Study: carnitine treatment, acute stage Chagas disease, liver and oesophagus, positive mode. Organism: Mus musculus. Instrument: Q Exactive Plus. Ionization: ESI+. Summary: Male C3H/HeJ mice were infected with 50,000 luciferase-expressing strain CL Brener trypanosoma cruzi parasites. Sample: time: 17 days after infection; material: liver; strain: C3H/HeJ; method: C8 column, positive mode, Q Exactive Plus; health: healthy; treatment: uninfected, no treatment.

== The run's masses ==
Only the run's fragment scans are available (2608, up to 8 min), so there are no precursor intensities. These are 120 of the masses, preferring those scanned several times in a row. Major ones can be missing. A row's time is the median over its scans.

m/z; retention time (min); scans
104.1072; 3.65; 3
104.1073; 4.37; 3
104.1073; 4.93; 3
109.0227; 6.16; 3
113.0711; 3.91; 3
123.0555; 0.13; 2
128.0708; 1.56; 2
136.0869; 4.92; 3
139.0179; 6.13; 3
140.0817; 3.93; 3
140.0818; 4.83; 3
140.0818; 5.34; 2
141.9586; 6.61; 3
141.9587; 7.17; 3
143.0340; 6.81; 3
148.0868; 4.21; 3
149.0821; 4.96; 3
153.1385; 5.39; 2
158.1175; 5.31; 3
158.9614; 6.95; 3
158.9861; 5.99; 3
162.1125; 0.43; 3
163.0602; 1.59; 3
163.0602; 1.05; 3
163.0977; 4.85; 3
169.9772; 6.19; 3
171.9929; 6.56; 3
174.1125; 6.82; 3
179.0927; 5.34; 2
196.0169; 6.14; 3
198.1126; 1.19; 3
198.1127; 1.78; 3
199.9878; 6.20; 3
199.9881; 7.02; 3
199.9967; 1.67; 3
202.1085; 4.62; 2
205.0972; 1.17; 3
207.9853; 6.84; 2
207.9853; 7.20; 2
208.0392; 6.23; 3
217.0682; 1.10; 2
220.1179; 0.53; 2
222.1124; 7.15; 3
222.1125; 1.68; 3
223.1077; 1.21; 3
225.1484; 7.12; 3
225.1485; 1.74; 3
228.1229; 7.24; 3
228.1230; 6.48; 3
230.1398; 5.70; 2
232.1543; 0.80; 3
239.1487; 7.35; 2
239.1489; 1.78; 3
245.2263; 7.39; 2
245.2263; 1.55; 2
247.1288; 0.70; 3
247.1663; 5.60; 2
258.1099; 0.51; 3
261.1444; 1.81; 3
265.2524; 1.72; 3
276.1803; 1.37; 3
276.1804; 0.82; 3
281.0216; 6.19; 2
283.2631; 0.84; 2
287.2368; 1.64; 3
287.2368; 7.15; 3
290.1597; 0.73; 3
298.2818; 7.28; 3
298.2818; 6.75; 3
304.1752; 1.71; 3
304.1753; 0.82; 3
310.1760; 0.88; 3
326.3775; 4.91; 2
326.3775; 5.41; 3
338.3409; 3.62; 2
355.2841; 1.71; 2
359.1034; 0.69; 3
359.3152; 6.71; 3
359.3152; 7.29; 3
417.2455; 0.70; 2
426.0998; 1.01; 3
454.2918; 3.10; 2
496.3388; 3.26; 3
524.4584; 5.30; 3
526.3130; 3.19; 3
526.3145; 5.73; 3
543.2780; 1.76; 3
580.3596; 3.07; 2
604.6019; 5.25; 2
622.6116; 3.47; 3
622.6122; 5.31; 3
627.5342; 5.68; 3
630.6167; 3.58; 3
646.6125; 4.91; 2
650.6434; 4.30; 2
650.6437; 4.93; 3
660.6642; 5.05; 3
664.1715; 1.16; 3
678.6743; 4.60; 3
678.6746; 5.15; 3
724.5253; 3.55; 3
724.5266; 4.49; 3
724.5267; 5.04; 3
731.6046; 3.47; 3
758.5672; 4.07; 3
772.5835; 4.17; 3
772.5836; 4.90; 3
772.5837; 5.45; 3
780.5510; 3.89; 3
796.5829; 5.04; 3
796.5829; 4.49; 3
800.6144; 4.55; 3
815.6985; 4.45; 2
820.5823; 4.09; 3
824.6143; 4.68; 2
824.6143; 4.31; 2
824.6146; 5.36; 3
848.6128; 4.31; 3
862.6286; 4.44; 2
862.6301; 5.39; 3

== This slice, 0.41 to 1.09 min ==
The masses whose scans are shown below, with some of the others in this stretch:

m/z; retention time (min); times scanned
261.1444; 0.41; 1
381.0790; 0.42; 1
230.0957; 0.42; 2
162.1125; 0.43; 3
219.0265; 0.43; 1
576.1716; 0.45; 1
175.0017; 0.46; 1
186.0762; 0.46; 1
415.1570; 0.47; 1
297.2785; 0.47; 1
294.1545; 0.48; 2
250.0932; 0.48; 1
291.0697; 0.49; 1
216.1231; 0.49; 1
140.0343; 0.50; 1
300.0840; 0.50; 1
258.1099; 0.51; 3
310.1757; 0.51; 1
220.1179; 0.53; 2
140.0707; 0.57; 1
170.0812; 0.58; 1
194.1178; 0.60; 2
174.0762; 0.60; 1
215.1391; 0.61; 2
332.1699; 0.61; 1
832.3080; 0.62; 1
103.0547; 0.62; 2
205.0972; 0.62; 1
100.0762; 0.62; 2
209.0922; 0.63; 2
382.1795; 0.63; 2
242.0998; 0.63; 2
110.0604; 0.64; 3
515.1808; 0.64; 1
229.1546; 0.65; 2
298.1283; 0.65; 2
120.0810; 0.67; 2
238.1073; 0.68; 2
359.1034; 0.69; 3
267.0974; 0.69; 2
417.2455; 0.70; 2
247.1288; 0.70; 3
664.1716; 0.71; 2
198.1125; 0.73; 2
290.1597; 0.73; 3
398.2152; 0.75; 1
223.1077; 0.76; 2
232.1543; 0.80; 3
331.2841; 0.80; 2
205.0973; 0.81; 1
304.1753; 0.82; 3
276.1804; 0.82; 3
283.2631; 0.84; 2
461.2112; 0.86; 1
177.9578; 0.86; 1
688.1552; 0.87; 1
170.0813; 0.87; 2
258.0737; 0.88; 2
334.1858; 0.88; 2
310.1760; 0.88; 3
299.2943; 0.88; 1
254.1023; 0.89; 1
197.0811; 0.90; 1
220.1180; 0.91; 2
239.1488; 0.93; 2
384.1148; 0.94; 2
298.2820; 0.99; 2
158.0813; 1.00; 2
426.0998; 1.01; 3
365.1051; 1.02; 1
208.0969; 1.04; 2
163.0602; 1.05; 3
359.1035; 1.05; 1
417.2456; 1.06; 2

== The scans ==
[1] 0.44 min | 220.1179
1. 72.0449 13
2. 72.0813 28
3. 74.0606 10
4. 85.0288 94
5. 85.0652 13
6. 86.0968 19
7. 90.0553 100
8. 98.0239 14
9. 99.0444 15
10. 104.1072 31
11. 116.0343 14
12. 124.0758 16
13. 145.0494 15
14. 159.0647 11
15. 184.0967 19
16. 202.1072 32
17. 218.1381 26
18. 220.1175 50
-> Tentatively pantothenic acid, CC(C)(CO)C(O)C(=O)NCCC(=O)O (C9H17NO5, [M+H]+).
Structure candidates for C9H17NO5 [M+H]+, most likely first:
pantothenic acid, CC(C)(CO)C(O)C(=O)NCCC(=O)O 64%
CC(C)(CO)C(O)C(=O)OCCC(N)=O 8%
3-[(2,4-dihydroxy-4-methylpentanoyl)amino]propanoic acid, CC(C)(O)CC(O)C(=O)NCCC(=O)O 6%
3-[(3,5-dihydroxy-3-methylpentanoyl)amino]propanoic acid, CC(O)(CCO)CC(=O)NCCC(=O)O 3%
not listed 19%
Peaks:
72.0449: C3H6NO+
72.0813: C4H10N+
74.0606: C3H8NO+
85.0288: C4H5O2+
85.0652: C5H9O+
86.0968: C5H12N+
90.0553: C3H8NO2+
98.0239: C4H4NO2+
99.0444: C5H7O2+
104.1072: C5H14NO+
116.0343: C4H6NO3+
124.0758: C7H10NO+
145.0494: C6H9O4+ (loss of C3H9NO)
159.0647: C7H11O4+ (loss of C2H7NO)
184.0967: C9H14NO3+ (loss of 2 H2O)
202.1072: C9H16NO4+ (loss of H2O)
220.1175: C9H18NO5+ (precursor)

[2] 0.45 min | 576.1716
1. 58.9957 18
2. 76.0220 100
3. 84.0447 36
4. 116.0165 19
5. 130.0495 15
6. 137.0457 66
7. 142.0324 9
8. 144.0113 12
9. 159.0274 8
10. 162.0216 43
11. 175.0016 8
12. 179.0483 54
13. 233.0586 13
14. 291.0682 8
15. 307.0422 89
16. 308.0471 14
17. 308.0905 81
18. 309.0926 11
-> Low-mass fragments fit 130.0495 C5H8NO3+, 84.0447 C4H6NO+. No confident formula. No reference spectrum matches.

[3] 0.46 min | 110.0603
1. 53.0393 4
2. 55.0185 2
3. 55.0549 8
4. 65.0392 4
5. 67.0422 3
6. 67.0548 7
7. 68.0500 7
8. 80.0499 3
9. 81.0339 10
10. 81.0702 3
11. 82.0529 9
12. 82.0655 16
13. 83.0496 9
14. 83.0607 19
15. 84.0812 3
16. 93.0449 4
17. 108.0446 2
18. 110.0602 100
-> Composition C6H8NO+; not identified further. This scan alone may not settle the call.
Peaks:
53.0393: C4H5+ (loss of C2H3NO)
55.0185: C3H3O+ (loss of C3H5N)
55.0549: C4H7+ (loss of C2HNO)
65.0392: C5H5+ (loss of CH3NO)
67.0548: C5H7+ (loss of HNCO)
68.0500: C4H6N+ (loss of C2H2O)
80.0499: C5H6N+ (loss of CH2O)
81.0339: C5H5O+ (loss of CH3N)
82.0655: C5H8N+ (loss of CO)
83.0496: C5H7O+ (loss of HCN)
110.0602: C6H8NO+ (precursor)

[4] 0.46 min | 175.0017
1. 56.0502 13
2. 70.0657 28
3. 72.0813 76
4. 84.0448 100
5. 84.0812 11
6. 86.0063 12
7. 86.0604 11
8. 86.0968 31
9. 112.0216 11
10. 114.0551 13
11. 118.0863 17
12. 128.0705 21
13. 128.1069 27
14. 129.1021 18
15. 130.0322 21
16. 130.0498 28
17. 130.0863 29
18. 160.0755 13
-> No confident formula. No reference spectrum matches.

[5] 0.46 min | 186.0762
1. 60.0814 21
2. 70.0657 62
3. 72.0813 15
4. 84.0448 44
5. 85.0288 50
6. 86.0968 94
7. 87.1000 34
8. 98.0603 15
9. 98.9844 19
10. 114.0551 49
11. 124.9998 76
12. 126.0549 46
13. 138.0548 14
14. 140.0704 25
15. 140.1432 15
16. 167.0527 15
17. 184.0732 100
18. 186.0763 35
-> Mass differences fit CH2O2 to 140.0704, C2H4O2 to 126.0549. Low-mass fragments fit 114.0551 C5H8NO2+, 98.0603 C5H8NO+, 85.0288 C4H5O2+, 84.0448 C4H6NO+, 72.0813 C4H10N+, 70.0657 C4H8N+, 60.0814 C3H10N+. No confident formula. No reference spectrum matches.

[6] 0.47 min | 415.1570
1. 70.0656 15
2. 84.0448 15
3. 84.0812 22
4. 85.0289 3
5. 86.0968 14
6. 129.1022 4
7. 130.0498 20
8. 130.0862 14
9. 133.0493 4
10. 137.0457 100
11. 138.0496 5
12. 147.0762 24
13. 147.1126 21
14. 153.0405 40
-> Low-mass fragments fit 147.1126 C6H15N2O2+, 147.0762 C5H11N2O3+, 130.0498 C5H8NO3+, 86.0968 C5H12N+, 84.0812 C5H10N+, 84.0448 C4H6NO+, 70.0656 C4H8N+. Tentative formulas, best first: C15H23N6O8+, score 0.29. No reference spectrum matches.

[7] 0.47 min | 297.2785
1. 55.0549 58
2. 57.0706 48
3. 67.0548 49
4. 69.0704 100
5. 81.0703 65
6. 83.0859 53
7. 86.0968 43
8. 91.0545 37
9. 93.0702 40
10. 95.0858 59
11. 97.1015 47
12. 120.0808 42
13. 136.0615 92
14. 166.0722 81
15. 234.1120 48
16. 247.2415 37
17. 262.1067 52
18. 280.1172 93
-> Low-mass fragments fit 97.1015 C7H13+, 95.0858 C7H11+, 93.0702 C7H9+, 91.0545 C7H7+, 86.0968 C5H12N+, 83.0859 C6H11+, 81.0703 C6H9+, 69.0704 C5H9+, 67.0548 C5H7+, 57.0706 C4H9+, 55.0549 C4H7+. No confident formula. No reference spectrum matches.

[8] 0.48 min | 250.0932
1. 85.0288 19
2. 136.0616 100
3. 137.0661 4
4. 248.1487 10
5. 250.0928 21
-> Ion C10H12N5O3+, likely [M+H]+ of C10H11N5O3; structure open. This scan alone may not settle the call.
Peaks:
85.0288: C4H5O2+
136.0616: C5H6N5+
250.0928: C10H12N5O3+ (precursor)

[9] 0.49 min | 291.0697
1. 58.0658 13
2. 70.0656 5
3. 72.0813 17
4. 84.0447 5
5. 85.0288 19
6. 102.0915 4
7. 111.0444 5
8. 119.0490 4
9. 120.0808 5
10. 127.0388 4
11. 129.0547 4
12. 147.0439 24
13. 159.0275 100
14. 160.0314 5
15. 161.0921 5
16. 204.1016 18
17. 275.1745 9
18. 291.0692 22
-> Tentatively Inosine, O=c1nc[nH]c2c1ncn2C1OC(CO)C(O)C1O (C10H12N4O5, [M+Na]+). Class: Purine nucleosides.
Structure candidates for C10H12N4O5 [M+Na]+, most likely first:
Inosine, O=c1nc[nH]c2c1ncn2C1OC(CO)C(O)C1O 52%
O=C1N=CN=C2C1C=NN2C1OC(CO)C(O)C1O 3%
not listed 45%
Peaks:
58.0658: C3H8N+
70.0656: C4H8N+
72.0813: C4H10N+
84.0447: C4H6NO+
85.0288: C4H5O2+
111.0444: C6H7O2+
119.0490: C8H7O+
120.0808: C8H10N+
127.0388: C6H7O3+
159.0275: C5H4N4NaO+
291.0692: C10H12N4NaO5+ (precursor)

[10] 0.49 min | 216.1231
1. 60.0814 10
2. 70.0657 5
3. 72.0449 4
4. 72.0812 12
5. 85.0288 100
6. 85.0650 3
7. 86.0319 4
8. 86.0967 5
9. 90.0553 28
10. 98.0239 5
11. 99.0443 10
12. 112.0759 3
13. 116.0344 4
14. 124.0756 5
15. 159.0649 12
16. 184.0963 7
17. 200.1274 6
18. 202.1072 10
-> Ion C10H18NO4+, likely [M+H]+ of C10H17NO4; structure open.
Peaks:
60.0814: C3H10N+
70.0657: C4H8N+
72.0812: C4H10N+
85.0288: C4H5O2+
86.0967: C5H12N+
90.0553: C3H8NO2+
98.0239: C4H4NO2+
99.0443: C5H7O2+
116.0344: C4H6NO3+
124.0756: C7H10NO+ (loss of C3H8O3)
159.0649: C7H11O4+ (loss of C3H7N)
184.0963: C9H14NO3+ (loss of CH4O)
202.1072: C9H16NO4+ (loss of CH2)

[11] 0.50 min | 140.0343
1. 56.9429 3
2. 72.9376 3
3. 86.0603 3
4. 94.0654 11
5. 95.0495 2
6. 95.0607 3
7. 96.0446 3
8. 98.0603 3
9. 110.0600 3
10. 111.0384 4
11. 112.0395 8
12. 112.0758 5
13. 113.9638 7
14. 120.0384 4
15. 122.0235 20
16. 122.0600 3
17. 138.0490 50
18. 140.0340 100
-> Best ion formula, uncertain: C6H6NO3+. The call may need more than this one scan.

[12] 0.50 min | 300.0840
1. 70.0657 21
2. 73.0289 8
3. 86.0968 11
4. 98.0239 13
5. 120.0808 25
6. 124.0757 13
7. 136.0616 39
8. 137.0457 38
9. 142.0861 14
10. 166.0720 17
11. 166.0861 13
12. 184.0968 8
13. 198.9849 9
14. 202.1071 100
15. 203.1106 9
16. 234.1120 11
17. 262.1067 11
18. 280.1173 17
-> Likely Phosphopantothenic acid, CC(C)(COP(=O)(O)O)C(O)C(=O)NCCC(=O)O (C9H18NO8P, [M+H]+).
Structure candidates for C9H18NO8P [M+H]+, most likely first:
Phosphopantothenic acid, CC(C)(COP(=O)(O)O)C(O)C(=O)NCCC(=O)O 72%
CC(C)(CO)C(O)C(=O)NCCC(=O)OP(=O)(O)O 4%
not listed 24%
Peaks:
70.0657: C4H8N+
73.0289: C3H5O2+
86.0968: C5H12N+
98.0239: C4H4NO2+
120.0808: C8H10N+
124.0757: C7H10NO+
136.0616: C4H10NO4+
137.0457: C4H9O5+
142.0861: C7H12NO2+
166.0720: C5H12NO5+
202.1071: C9H16NO4+ from *CC(C)(C)C(O)C(=O)NCCC(=O)O

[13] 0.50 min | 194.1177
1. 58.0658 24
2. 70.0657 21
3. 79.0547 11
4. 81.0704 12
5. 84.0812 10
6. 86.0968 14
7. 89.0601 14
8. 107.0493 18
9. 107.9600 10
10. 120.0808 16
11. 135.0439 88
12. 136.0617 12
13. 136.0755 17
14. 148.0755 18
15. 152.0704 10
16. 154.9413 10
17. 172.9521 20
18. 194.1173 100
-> Ion C11H16NO2+, likely [M+H]+ of C11H15NO2; structure open.
Structure candidates, most likely first:
isoproterenol, CC(C)NCC(O)c1ccc(O)c(O)c1 as [M+H-H2O]+ 15%
2-phenyl-2-(propan-2-ylamino)acetic acid, CC(C)NC(C(=O)O)c1ccccc1 as [M+H]+ 3%
not listed 82%
Peaks:
58.0658: C3H8N+
70.0657: C4H8N+
79.0547: C6H7+
81.0704: C6H9+
84.0812: C5H10N+
86.0968: C5H12N+
107.0493: C7H7O+ (loss of C4H9NO)
120.0808: C8H10N+ (loss of C3H6O2)
135.0439: C8H7O2+ (loss of C3H9N)
136.0755: C8H10NO+ (loss of C3H6O)
148.0755: C9H10NO+ (loss of C2H6O)
152.0704: C8H10NO2+ (loss of C3H6)
194.1173: C11H16NO2+ (precursor)

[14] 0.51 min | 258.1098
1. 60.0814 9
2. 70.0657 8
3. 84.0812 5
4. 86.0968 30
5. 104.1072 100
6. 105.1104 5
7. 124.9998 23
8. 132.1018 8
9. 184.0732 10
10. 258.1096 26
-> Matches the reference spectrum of Glycero-3-phosphocholine. Formula C8H20NO6P, ion [M+H]+, structure C[N+](C)(C)CCOP(=O)([O-])OCC(O)CO.
Peaks:
60.0814: C3H10N+
86.0968: C5H12N+
104.1072: C5H14NO+
124.9998: C2H6O4P+
184.0732: C5H15NO4P+ (loss of C3H6O2)
258.1096: C8H21NO6P+ (precursor)

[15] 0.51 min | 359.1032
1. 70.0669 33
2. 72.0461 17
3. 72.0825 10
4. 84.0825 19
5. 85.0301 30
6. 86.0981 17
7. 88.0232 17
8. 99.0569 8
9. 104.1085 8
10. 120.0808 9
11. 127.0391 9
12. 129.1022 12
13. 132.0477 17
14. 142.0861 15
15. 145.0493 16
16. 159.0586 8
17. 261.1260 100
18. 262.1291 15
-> Tentatively Phosphopantetheine, CC(C)(COP(=O)(O)O)C(O)C(=O)NCCC(=O)NCCS (C11H23N2O7PS, [M+H]+). Class: Organic phosphoric acids and derivatives.
Structure candidates for C11H23N2O7PS [M+H]+, most likely first:
Phosphopantetheine, CC(C)(COP(=O)(O)O)C(O)C(=O)NCCC(=O)NCCS 65%
4'-Phosphopantetheine, CC(C)(COO[PH](=O)O)C(O)C(=O)NCCC(=O)NCCS 5%
not listed 30%
Peaks:
120.0808: C8H10N+
127.0391: C6H7O3+
129.1022: C6H13N2O+
132.0477: C5H10NOS+
142.0861: C7H12NO2+
145.0493: C6H9O4+
159.0586: C6H11N2OS+
261.1260: C11H21N2O3S+ (loss of H3PO4)

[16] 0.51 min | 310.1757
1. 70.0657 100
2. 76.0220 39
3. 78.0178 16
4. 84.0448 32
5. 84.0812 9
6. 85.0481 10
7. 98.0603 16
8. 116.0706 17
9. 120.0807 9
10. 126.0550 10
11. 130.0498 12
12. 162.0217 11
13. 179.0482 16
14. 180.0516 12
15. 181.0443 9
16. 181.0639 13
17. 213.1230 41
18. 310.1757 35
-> [M+H]+ of C15H23N3O4; probably Pro-Pro-Pro, O=C(O)C1CCCN1C(=O)C1CCCN1C(=O)C1CCCN1 or a near isomer. Class: Polypeptides.
Peaks:
70.0657: C4H8N+
78.0178: CH4NO3+
84.0448: C4H6NO+
84.0812: C5H10N+
98.0603: C5H8NO+
116.0706: C5H10NO2+
120.0807: C8H10N+
126.0550: C6H8NO2+
130.0498: C5H8NO3+
213.1230: C10H17N2O3+ (loss of C5H7NO)
310.1757: C15H24N3O4+ (precursor)

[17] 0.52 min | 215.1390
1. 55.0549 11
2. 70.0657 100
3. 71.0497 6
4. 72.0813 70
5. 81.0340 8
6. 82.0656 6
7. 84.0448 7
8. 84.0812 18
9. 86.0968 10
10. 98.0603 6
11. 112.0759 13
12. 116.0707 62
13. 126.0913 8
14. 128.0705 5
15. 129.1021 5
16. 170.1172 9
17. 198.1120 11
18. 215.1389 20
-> Ion C10H19N2O3+, likely [M+H]+ of C10H18N2O3; structure open. Class: Carboxylic acids and derivatives.
Peaks:
55.0549: C4H7+
70.0657: C4H8N+
71.0497: C4H7O+
72.0813: C4H10N+
81.0340: C5H5O+
82.0656: C5H8N+
84.0448: C4H6NO+
84.0812: C5H10N+
86.0968: C5H12N+
98.0603: C5H8NO+
112.0759: C6H10NO+
116.0707: C5H10NO2+ (loss of C5H9NO)
126.0913: C7H12NO+ (loss of C3H7NO2)
128.0705: C6H10NO2+ (loss of C4H9NO)
129.1021: C6H13N2O+ (loss of C4H6O2)
170.1172: C9H16NO2+ (loss of CH3NO)
198.1120: C10H16NO3+ (loss of NH3)
215.1389: C10H19N2O3+ (precursor)

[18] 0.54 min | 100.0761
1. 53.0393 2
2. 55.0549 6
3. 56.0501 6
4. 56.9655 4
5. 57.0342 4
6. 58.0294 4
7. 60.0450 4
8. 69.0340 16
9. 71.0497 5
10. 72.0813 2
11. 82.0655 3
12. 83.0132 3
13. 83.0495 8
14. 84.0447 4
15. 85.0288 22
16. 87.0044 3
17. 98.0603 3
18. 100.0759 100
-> Composition C5H10NO+; not identified further.
Peaks:
53.0393: C4H5+ (loss of CH5NO)
55.0549: C4H7+ (loss of CH3NO)
56.0501: C3H6N+ (loss of C2H4O)
57.0342: C3H5O+ (loss of C2H5N)
58.0294: C2H4NO+ (loss of C3H6)
60.0450: C2H6NO+ (loss of C3H4)
69.0340: C4H5O+ (loss of CH5N)
71.0497: C4H7O+ (loss of CH3N)
72.0813: C4H10N+ (loss of CO)
82.0655: C5H8N+ (loss of H2O)
83.0495: C5H7O+ (loss of NH3)
84.0447: C4H6NO+ (loss of CH4)
100.0759: C5H10NO+ (precursor)

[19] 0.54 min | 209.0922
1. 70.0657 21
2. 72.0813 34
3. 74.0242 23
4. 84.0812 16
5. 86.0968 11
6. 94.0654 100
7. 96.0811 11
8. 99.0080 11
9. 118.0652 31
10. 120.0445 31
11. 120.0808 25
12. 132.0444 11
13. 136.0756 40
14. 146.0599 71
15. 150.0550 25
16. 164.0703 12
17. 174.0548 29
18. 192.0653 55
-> Formula C10H12N2O3, ion [M+H]+. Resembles Kynurenine (Nc1ccccc1C(=O)CC(N)C(=O)O) but not peak for peak; possibly an isomer. Belongs to Organooxygen compounds.
Peaks:
74.0242: C2H4NO2+
94.0654: C6H8N+
99.0080: C4H3O3+
118.0652: C8H8N+ (loss of C2H5NO3)
120.0445: C7H6NO+ (loss of C3H7NO2)
132.0444: C8H6NO+ (loss of C2H7NO2)
136.0756: C8H10NO+ (loss of C2H3NO2)
146.0599: C9H8NO+ (loss of CH5NO2)
150.0550: C8H8NO2+ (loss of C2H5NO)
164.0703: C9H10NO2+ (loss of CH3NO)
174.0548: C10H8NO2+ (loss of H2O + NH3)
192.0653: C10H10NO3+ (loss of NH3)

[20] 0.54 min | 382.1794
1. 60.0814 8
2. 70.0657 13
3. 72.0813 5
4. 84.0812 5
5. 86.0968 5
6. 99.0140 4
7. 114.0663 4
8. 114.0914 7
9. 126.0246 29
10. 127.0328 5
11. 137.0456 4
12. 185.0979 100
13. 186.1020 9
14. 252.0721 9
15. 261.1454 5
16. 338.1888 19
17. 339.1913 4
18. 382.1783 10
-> Likely metal adduct ion.

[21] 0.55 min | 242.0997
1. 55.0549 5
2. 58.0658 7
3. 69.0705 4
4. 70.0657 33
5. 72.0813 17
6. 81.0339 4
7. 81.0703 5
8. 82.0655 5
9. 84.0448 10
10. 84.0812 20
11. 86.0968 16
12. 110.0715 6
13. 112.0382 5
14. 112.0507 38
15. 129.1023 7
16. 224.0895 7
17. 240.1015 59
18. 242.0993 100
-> Best ion formula, uncertain: C9H17NNaO5+.
Structure candidates for C9H17NO5 [M+Na]+, most likely first:
pantothenic acid, CC(C)(CO)C(O)C(=O)NCCC(=O)O 17%
not listed 83%
Peaks:
55.0549: C4H7+
58.0658: C3H8N+
69.0705: C5H9+
70.0657: C4H8N+
72.0813: C4H10N+
81.0339: C5H5O+
81.0703: C6H9+
82.0655: C5H8N+
84.0448: C4H6NO+
84.0812: C5H10N+
86.0968: C5H12N+
224.0895: C9H15NNaO4+ (loss of H2O)
242.0993: C9H17NNaO5+ (precursor)

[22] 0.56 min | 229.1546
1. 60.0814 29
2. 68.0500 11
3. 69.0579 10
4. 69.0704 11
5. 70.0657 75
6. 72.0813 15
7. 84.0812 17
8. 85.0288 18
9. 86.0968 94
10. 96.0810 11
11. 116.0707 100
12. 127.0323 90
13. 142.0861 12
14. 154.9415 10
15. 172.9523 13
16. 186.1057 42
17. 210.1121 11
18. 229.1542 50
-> Ion C11H21N2O3+, likely [M+H]+ of C11H20N2O3; structure open.
Structure candidates for C11H20N2O3 [M+H]+, most likely first:
H-Ile-Pro-OH, CCC(C)C(N)C(=O)N1CCCC1C(=O)O 14%
Leucylproline, CC(C)CC(N)C(=O)N1CCCC1C(=O)O 9%
not listed 77%
Peaks:
60.0814: C3H10N+
68.0500: C4H6N+
69.0704: C5H9+
70.0657: C4H8N+
72.0813: C4H10N+
84.0812: C5H10N+
85.0288: C4H5O2+
86.0968: C5H12N+
96.0810: C6H10N+
116.0707: C5H10NO2+
142.0861: C7H12NO2+ (loss of C4H9NO)
229.1542: C11H21N2O3+ (precursor)

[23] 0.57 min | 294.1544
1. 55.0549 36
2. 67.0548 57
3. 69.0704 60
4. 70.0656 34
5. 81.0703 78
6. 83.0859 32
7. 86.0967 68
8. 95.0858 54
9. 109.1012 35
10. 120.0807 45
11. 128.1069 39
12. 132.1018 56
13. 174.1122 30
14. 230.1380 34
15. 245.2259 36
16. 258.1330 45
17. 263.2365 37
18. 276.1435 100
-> Ion C12H24NO7+, likely [M+H]+ of C12H23NO7; structure open.
Structure candidates for C12H23NO7 [M+H]+, most likely first:
CC(C)CC(NC(C=O)C(O)C(O)C(O)CO)C(=O)O 21%
Fructosyl isoleucine, CCC(C)C(NC1(CO)OC(CO)C(O)C1O)C(=O)O 3%
not listed 76%
Peaks:
55.0549: C4H7+
67.0548: C5H7+
69.0704: C5H9+
70.0656: C4H8N+
81.0703: C6H9+
83.0859: C6H11+
86.0967: C5H12N+
95.0858: C7H11+
109.1012: C8H13+
120.0807: C8H10N+
128.1069: C7H14NO+
132.1018: C6H14NO2+
174.1122: C8H16NO3+
230.1380: C11H20NO4+ (loss of CH2O2 + H2O)
258.1330: C12H20NO5+ (loss of 2 H2O)
276.1435: C12H22NO6+ (loss of H2O)

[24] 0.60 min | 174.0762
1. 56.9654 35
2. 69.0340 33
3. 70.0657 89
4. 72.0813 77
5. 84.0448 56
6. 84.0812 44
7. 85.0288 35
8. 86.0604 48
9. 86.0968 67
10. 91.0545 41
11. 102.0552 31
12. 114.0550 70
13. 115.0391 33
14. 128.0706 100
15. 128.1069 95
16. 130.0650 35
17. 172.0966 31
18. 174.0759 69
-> Composition C7H12NO4+; not identified further.
Structure candidates for C7H11NO4 [M+H]+, most likely first:
CC(=O)C(=O)NCCCC(=O)O (in silico) 4%
2-(ethylideneamino)pentanedioic acid, CC=NC(CCC(=O)O)C(=O)O 3%
4-amino-5,6-dioxoheptanoic acid, CC(=O)C(=O)C(N)CCC(=O)O 3%
not listed 90%
Peaks:
69.0340: C4H5O+
70.0657: C4H8N+
72.0813: C4H10N+
84.0448: C4H6NO+ (loss of C3H6O3)
84.0812: C5H10N+ (loss of C2H2O4)
85.0288: C4H5O2+ (loss of C3H7NO2)
86.0604: C4H8NO+ (loss of C3H4O3)
86.0968: C5H12N+ (loss of C2O4)
102.0552: C4H8NO2+ (loss of C3H4O2)
114.0550: C5H8NO2+ (loss of C2H4O2)
115.0391: C5H7O3+ (loss of C2H5NO)
128.0706: C6H10NO2+ (loss of CH2O2)
174.0759: C7H12NO4+ (precursor)

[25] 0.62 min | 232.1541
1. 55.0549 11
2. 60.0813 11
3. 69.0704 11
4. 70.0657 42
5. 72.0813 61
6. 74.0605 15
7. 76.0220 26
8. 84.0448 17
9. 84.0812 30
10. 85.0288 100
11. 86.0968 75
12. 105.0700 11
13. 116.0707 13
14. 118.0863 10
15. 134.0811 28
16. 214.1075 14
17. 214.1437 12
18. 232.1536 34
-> Fragments are those of a acylcarnitine. Mass fits CAR 4:0, C11H21NO4, as [M+H]+. Branching and the place of the chain on the backbone are not determined.
Peaks:
55.0549: C4H7+
60.0813: C3H10N+
69.0704: C5H9+
70.0657: C4H8N+
72.0813: C4H10N+
74.0605: C3H8NO+
84.0448: C4H6NO+
84.0812: C5H10N+
85.0288: C4H5O2+
86.0968: C5H12N+
105.0700: C8H9+
116.0707: C5H10NO2+
118.0863: C5H12NO2+
134.0811: C5H12NO3+ (loss of C6H10O)
214.1437: C11H20NO3+ (loss of H2O)
232.1536: C11H22NO4+ (precursor)

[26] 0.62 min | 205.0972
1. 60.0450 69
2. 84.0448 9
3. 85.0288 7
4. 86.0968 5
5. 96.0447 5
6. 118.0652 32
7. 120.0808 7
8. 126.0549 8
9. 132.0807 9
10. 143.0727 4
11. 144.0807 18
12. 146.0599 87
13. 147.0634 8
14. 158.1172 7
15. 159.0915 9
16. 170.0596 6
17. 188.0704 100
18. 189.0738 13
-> Formula C11H12N2O2, ion [M+H]+. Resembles Tryptophan (NC(Cc1c[nH]c2ccccc12)C(=O)O) but not peak for peak; possibly an isomer. The isomer O=C(O)CNCc1c[nH]c2ccccc12 fits about as well.
Peaks:
118.0652: C8H8N+ (loss of C3H5NO2)
132.0807: C9H10N+ (loss of C2H3NO2)
144.0807: C10H10N+ (loss of CH3NO2)
146.0599: C9H8NO+ (loss of C2H5NO)
159.0915: C10H11N2+ (loss of CH2O2)
170.0596: C11H8NO+ (loss of H2O + NH3)
188.0704: C11H10NO2+ (loss of NH3)

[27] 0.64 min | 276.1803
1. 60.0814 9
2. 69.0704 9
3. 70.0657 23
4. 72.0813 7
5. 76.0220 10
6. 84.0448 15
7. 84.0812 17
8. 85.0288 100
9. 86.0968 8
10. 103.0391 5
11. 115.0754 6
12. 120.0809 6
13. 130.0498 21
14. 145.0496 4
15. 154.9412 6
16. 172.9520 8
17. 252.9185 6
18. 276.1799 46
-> CAR 6:0;O, C13H25NO5, [M+H]+; acylcarnitine by its class-specific fragments.
Peaks:
60.0814: C3H10N+
69.0704: C5H9+
70.0657: C4H8N+
72.0813: C4H10N+
84.0448: C4H6NO+
84.0812: C5H10N+
85.0288: C4H5O2+
86.0968: C5H12N+
103.0391: C4H7O3+
115.0754: C6H11O2+
120.0809: C8H10N+
130.0498: C5H8NO3+
145.0496: C6H9O4+
276.1799: C13H26NO5+ (precursor)

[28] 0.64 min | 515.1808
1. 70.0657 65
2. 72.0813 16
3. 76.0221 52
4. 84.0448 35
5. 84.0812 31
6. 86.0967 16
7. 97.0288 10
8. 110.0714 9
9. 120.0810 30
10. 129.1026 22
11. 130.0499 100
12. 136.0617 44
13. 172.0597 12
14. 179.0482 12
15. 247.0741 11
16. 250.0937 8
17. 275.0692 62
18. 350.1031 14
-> Low-mass fragments fit 130.0499 C5H8NO3+, 129.1026 C6H13N2O+, 120.0810 C8H10N+, 110.0714 C5H8N3+, 97.0288 C5H5O2+, 86.0967 C5H12N+, 84.0812 C5H10N+, 84.0448 C4H6NO+, 72.0813 C4H10N+, 70.0657 C4H8N+. No confident formula. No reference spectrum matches.

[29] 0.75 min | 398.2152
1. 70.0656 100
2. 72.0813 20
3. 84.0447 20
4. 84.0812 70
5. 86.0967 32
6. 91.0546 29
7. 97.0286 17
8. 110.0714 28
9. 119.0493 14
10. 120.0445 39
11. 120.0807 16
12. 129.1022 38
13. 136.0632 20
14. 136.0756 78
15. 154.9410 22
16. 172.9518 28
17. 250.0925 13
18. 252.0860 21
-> Low-mass fragments fit 120.0807 C8H10N+, 110.0714 C5H8N3+, 97.0286 C5H5O2+, 91.0546 C7H7+, 86.0967 C5H12N+, 84.0812 C5H10N+, 84.0447 C4H6NO+, 72.0813 C4H10N+, 70.0656 C4H8N+. No confident formula. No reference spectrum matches.

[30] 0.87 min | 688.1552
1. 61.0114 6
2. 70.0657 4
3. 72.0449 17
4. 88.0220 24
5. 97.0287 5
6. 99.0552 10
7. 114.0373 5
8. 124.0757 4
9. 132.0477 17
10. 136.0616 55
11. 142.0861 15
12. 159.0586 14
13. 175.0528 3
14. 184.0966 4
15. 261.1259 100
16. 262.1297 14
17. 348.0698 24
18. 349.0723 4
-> [M+H]+ of C21H35N7O13P2S: 3'-Dephosphocoenzyme A, CC(C)(COP(=O)(O)OP(=O)(O)OCC1OC(n2cnc3c(N)ncnc32)C(O)C1O)C(O)C(=O)NCCC(=O)NCCS, or an isomer much like it. Class: Purine nucleotides.
Structure candidates for C21H35N7O13P2S [M+H]+, most likely first:
3'-Dephosphocoenzyme A, CC(C)(COP(=O)(O)OP(=O)(O)OCC1OC(n2cnc3c(N)ncnc32)C(O)C1O)C(O)C(=O)NCCC(=O)NCCS 48%
not listed 52%
Peaks:
61.0114: C2H5S+
70.0657: C4H8N+
72.0449: C3H6NO+
88.0220: C3H6NS+
97.0287: C5H5O2+
99.0552: C4H7N2O+
114.0373: C5H8NS+
132.0477: C5H10NOS+
159.0586: C6H11N2OS+

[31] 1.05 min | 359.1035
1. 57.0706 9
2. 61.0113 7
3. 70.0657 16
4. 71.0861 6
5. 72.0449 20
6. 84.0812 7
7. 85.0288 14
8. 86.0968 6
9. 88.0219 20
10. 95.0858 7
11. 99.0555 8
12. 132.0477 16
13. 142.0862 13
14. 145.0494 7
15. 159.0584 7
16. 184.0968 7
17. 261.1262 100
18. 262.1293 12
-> Likely Phosphopantetheine, CC(C)(COP(=O)(O)O)C(O)C(=O)NCCC(=O)NCCS (C11H23N2O7PS, [M+H]+).
Structure candidates for C11H23N2O7PS [M+H]+, most likely first:
Phosphopantetheine, CC(C)(COP(=O)(O)O)C(O)C(=O)NCCC(=O)NCCS 77%
not listed 23%
Peaks:
57.0706: C4H9+
61.0113: C2H5S+
70.0657: C4H8N+
71.0861: C5H11+
72.0449: C3H6NO+
84.0812: C5H10N+
85.0288: C4H5O2+
86.0968: C5H12N+
88.0219: C3H6NS+
95.0858: C7H11+
99.0555: C4H7N2O+
132.0477: C5H10NOS+ from *CCC(=O)NCCS
142.0862: C7H12NO2+
145.0494: C6H9O4+
159.0584: C6H11N2OS+
184.0968: C9H14NO3+
261.1262: C11H21N2O3S+ from *CC(C)(C)C(O)C(=O)NCCC(=O)NCCS

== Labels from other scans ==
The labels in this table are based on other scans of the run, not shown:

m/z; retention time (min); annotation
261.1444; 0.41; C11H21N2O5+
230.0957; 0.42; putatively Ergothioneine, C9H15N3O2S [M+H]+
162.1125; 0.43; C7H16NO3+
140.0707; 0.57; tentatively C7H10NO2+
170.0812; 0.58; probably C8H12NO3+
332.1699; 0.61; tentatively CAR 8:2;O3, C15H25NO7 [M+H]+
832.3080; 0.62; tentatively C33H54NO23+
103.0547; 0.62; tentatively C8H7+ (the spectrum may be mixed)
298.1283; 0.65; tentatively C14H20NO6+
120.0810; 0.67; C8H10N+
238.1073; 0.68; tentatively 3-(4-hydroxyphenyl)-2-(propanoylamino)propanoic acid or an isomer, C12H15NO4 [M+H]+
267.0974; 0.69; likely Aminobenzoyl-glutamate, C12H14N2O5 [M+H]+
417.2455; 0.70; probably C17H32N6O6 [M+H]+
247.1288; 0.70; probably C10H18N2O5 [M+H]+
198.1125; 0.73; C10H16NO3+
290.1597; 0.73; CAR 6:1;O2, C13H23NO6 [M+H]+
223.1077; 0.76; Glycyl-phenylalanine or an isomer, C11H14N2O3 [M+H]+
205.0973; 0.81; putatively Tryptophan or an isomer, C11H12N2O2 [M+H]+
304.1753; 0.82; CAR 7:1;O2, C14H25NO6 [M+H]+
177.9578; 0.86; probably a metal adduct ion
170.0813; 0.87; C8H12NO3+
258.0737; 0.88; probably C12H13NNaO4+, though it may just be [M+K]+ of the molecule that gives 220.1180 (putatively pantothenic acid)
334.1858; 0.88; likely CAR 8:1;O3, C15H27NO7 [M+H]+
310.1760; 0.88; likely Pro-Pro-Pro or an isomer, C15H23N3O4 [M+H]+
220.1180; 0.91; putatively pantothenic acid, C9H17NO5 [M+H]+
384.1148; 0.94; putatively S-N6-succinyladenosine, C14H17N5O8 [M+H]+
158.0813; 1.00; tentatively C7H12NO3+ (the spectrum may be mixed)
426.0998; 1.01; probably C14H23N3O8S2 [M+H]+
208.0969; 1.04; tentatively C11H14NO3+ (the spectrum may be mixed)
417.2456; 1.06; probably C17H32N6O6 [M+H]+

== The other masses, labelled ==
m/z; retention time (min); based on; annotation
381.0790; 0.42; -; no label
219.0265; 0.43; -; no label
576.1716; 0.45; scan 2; no label
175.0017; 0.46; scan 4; no label
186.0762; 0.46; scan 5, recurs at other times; no label (perhaps background, or a peak's tail)
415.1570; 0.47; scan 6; no label
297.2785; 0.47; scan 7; no label
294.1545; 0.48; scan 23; probably C12H23NO7 [M+H]+
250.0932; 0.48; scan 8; probably C10H11N5O3 [M+H]+
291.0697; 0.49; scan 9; tentatively Inosine, C10H12N4O5 [M+Na]+
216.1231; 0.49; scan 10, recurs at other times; probably C10H17NO4 [M+H]+ (perhaps background, or a peak's tail)
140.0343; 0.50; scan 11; tentatively C6H6NO3+
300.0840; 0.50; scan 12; likely Phosphopantothenic acid, C9H18NO8P [M+H]+
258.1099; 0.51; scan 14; putatively Glycero-3-phosphocholine, C8H20NO6P [M+H]+
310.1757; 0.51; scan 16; likely Pro-Pro-Pro or an isomer, C15H23N3O4 [M+H]+
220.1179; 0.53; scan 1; tentatively pantothenic acid, C9H17NO5 [M+H]+
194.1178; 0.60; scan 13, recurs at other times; probably C11H15NO2 [M+H]+ (perhaps background, or a peak's tail)
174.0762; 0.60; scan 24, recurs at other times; C7H12NO4+ (perhaps background, or a peak's tail)
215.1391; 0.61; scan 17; probably C10H18N2O3 [M+H]+
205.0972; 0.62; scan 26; tentatively Tryptophan or an isomer, C11H12N2O2 [M+H]+
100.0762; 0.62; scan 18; C5H10NO+
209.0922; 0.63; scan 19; tentatively Kynurenine or an isomer, C10H12N2O3 [M+H]+
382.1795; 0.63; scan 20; probably a metal adduct ion
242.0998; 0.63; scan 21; tentatively C9H17NNaO5+
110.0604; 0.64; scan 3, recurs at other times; probably C6H8NO+ (perhaps background, or a peak's tail)
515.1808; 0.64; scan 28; no label
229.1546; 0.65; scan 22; probably C11H20N2O3 [M+H]+
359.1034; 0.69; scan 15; tentatively Phosphopantetheine, C11H23N2O7PS [M+H]+
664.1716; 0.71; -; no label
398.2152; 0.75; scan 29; no label
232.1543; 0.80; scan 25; CAR 4:0, C11H21NO4 [M+H]+
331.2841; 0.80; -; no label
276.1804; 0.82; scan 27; CAR 6:0;O, C13H25NO5 [M+H]+
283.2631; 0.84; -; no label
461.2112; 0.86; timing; probably [2M+Na]+ of the molecule that gives 220.1180 (putatively pantothenic acid)
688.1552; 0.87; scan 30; 3'-Dephosphocoenzyme A or an isomer, C21H35N7O13P2S [M+H]+
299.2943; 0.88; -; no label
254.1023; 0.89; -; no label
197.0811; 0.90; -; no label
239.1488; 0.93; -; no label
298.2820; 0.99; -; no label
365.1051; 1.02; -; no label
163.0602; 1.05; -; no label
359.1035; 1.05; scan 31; likely Phosphopantetheine, C11H23N2O7PS [M+H]+

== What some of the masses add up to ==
- At 0.91 min, 2 masses probably come from one molecule, putatively pantothenic acid (C9H17NO5): 220.1180 [M+H]+ and 461.2112 [2M+Na]+.